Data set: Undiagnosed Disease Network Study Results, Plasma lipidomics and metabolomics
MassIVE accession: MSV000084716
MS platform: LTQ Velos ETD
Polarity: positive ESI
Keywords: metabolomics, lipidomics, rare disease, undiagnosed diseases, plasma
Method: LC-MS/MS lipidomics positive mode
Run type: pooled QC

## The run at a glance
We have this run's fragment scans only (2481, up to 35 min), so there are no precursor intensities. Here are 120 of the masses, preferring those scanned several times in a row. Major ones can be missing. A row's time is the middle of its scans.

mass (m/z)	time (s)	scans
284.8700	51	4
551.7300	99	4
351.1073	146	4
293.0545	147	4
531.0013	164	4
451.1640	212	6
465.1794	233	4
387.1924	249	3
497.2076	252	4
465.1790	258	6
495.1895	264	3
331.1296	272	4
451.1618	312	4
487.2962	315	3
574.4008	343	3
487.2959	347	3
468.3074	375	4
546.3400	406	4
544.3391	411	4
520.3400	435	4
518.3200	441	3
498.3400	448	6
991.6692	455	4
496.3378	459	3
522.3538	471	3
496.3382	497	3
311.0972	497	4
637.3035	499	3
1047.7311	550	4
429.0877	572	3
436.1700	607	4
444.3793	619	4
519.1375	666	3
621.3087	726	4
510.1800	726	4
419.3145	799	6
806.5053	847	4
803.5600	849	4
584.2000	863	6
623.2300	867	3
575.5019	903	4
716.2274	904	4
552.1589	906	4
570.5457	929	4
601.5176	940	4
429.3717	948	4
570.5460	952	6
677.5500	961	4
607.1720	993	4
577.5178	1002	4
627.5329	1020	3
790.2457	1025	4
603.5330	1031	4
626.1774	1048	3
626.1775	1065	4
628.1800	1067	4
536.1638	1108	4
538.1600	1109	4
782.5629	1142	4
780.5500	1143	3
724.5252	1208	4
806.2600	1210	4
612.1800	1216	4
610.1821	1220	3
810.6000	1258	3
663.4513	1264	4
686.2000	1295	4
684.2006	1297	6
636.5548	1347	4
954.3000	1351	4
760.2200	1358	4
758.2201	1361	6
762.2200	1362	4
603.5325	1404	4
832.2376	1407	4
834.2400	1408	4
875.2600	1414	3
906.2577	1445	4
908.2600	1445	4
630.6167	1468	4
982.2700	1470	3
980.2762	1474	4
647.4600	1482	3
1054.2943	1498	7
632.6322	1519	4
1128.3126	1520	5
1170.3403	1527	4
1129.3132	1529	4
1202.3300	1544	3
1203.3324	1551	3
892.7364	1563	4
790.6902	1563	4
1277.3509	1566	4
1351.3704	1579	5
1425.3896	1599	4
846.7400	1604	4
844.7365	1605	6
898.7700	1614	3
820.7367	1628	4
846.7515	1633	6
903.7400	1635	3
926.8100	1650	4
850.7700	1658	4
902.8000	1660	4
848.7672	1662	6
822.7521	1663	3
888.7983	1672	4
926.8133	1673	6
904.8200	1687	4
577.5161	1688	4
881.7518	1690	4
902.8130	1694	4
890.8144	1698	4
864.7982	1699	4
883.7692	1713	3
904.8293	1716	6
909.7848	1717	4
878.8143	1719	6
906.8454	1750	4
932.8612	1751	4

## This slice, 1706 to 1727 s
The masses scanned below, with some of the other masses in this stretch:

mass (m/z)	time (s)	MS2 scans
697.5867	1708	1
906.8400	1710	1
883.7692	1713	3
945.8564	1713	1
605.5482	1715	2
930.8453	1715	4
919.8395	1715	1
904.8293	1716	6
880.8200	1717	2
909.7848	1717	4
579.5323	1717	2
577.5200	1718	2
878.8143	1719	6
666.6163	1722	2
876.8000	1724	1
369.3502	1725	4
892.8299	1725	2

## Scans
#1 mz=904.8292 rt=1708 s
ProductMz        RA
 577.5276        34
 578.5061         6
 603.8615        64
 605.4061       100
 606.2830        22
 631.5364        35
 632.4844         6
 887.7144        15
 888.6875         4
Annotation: Tentative composition C57H110NO6+. Some main peaks are unassigned, so the spectrum may be mixed.

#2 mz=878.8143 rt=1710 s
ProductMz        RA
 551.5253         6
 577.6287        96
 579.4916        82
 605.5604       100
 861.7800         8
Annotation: The ion is C55H108NO6+.

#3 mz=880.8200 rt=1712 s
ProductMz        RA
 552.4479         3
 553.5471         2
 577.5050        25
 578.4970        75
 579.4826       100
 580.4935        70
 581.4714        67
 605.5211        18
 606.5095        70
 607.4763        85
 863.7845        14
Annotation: Tentative composition C55H108NO6+. The selected precursor is its M+2 isotope peak.

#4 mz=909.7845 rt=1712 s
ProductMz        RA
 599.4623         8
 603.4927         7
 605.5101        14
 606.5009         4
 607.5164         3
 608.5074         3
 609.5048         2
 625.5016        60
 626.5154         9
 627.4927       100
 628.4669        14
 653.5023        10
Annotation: Ion C57H106NaO6+, likely [M+Na]+ of C57H106O6; structure open. This scan alone may not settle the call.
Fragment ions:
599.4623: C36H64NaO5+
603.4927: C36H68NaO5+
605.5101: C36H70NaO5+
627.4927: C38H68NaO5+
628.4669: C37H65NaO6+•

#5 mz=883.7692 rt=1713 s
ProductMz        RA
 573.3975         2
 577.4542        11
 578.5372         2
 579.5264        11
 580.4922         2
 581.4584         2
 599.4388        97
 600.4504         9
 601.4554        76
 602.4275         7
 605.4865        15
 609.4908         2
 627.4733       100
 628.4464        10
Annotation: The ion is C55H104NaO6+. This scan alone may not settle the call. Some main peaks are unassigned, so the spectrum may be mixed.

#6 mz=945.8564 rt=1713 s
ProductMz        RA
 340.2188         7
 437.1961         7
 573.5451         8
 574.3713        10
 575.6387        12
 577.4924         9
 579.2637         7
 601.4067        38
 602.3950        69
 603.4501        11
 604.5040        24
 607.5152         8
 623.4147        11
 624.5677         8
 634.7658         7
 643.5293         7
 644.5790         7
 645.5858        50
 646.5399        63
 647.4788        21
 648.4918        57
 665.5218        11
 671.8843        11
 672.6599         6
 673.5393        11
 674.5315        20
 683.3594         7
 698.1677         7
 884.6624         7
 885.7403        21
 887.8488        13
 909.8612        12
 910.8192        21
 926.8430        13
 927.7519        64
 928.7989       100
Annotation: Tentative composition C59H113N2O6+. This ion alone may not settle the call. Some main peaks are unassigned, so the spectrum may be mixed.

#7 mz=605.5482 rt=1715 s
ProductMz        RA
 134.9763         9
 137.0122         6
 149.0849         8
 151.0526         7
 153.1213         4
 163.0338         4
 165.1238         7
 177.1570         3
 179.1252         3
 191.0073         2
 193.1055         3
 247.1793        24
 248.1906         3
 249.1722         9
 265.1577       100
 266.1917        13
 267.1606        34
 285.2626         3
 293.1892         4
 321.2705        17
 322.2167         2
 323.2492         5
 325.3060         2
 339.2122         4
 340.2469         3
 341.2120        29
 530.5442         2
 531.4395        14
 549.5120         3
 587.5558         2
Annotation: The ion is C39H73O4+. This scan alone may not settle the call.

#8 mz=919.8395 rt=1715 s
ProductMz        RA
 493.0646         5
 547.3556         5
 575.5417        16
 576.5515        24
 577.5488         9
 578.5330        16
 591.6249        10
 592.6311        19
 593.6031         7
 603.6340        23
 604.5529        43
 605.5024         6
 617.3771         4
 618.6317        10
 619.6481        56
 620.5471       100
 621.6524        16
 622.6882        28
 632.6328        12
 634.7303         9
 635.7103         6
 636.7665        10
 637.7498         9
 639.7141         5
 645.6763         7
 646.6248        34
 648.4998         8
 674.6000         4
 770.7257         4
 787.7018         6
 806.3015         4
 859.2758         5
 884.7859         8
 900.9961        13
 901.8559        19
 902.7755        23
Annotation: Tentative composition C57H111N2O6+. This ion alone may not settle the call.
Fragment ions:
619.6481: C41H83N2O+
620.5471: C38H72N2O4+•
632.6328: C42H82NO2+

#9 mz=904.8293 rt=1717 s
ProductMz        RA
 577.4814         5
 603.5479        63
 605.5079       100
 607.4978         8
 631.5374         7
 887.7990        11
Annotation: Comes out with scan 4, and the two masses fit one molecule, C57H106O6, as [M+Na]+ there and [M+NH4]+ here. So this ion is probably C57H110NO6+.

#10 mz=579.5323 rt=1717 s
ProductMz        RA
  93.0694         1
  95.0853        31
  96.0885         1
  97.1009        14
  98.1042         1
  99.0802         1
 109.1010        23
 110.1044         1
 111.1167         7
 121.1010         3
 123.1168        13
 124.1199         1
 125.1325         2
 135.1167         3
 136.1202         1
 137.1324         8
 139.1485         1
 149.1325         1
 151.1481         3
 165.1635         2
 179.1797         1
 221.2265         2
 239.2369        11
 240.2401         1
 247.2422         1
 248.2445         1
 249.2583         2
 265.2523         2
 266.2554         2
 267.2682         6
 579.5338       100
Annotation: Tentative composition C37H71O4+.
Fragment ions:
95.0853: C7H11+
97.1009: C7H13+
109.1010: C8H13+
111.1167: C8H15+
121.1010: C9H13+
123.1168: C9H15+
125.1325: C9H17+
135.1167: C10H15+
137.1324: C10H17+
151.1481: C11H19+
165.1635: C12H21+
221.2265: C16H29+
239.2369: C16H31O+
249.2583: C18H33+
265.2523: C18H33O+
267.2682: C18H35O+
579.5338: precursor

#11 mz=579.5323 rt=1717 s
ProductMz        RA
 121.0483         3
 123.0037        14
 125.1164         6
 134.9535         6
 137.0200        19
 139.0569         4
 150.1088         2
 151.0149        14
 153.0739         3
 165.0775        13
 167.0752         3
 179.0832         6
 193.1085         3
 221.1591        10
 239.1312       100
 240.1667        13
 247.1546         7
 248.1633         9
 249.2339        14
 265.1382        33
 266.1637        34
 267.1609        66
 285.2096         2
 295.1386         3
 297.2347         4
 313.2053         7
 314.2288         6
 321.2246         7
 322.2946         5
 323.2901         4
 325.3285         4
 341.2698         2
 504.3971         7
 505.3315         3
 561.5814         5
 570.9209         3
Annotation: The ion is C37H71O4+. This scan alone may not settle the call.

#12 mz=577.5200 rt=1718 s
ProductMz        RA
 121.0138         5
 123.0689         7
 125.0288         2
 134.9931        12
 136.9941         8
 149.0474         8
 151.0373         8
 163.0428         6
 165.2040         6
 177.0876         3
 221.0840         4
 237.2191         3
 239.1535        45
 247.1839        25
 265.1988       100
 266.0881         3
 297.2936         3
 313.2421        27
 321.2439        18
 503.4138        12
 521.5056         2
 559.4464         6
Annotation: The ion is C37H69O4+. This scan alone may not settle the call. Some main peaks are unassigned, so the spectrum may be mixed.

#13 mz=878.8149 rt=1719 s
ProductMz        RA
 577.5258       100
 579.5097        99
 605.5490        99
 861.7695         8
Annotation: The ion is C55H108NO6+. This scan alone may not settle the call.

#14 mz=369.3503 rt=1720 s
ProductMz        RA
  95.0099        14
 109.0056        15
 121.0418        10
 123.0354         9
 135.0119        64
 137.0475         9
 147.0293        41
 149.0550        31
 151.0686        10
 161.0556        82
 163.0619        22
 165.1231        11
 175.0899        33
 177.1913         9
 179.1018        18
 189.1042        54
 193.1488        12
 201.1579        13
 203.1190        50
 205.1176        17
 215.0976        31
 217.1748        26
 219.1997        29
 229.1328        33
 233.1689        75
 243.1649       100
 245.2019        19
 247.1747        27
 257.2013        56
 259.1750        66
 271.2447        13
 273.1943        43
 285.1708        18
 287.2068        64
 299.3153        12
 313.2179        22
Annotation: The ion is C27H45+. This scan alone may not settle the call. Some main peaks are unassigned, so the spectrum may be mixed.

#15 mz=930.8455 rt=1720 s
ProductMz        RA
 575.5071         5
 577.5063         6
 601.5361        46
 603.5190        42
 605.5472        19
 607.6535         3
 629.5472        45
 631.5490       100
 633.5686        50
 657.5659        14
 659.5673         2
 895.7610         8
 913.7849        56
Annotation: The ion is C59H112NO6+.

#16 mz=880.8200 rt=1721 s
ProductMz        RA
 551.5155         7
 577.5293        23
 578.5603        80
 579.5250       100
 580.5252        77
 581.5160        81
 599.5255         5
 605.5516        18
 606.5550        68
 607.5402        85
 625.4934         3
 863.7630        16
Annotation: Tentative composition C55H108NO6+. The selected precursor is its M+2 isotope peak.

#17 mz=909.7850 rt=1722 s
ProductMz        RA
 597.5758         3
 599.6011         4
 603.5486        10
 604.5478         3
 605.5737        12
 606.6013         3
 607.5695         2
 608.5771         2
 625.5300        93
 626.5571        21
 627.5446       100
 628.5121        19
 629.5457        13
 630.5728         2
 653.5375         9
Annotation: The ion is C57H106NaO6+. This scan alone may not settle the call. Some main peaks are unassigned, so the spectrum may be mixed.

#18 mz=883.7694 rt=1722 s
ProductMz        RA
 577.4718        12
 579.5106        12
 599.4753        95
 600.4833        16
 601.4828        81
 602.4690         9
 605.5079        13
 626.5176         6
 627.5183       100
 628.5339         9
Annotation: Tentative composition C55H104NaO6+. This scan alone may not settle the call.

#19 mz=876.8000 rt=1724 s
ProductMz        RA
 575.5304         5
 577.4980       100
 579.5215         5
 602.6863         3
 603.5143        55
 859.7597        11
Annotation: Tentative composition C55H106NO6+. Some main peaks are unassigned, so the spectrum may be mixed.

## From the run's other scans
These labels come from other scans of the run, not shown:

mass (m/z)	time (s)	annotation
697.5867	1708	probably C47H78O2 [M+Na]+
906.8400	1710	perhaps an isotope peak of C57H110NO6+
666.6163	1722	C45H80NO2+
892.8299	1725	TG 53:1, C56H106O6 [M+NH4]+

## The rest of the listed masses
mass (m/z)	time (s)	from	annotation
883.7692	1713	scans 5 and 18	probably C55H104NaO6+ (the spectrum may be mixed)
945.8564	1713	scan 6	tentatively C59H113N2O6+ (the spectrum may be mixed)
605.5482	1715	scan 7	probably C39H73O4+
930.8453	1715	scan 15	probably C59H112NO6+
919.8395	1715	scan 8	tentatively C57H111N2O6+
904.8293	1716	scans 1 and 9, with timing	probably [M+NH4]+ of the molecule that gives 909.7848 (C57H106O6)
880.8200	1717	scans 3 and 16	perhaps an isotope peak of C55H108NO6+
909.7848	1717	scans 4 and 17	probably C57H106O6 [M+Na]+
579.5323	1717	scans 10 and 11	tentatively C37H71O4+
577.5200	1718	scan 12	probably C37H69O4+ (the spectrum may be mixed)
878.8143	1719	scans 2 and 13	probably C55H108NO6+
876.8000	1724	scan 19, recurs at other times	tentatively C55H106NO6+ (the spectrum may be mixed) (perhaps background, or a peak's tail)
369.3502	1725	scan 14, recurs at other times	probably C27H45+ (the spectrum may be mixed) (perhaps background, or a peak's tail)

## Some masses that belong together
- At 1717 s, 2 masses probably come from one molecule, C57H106O6: 909.7848 [M+Na]+ and 904.8293 [M+NH4]+.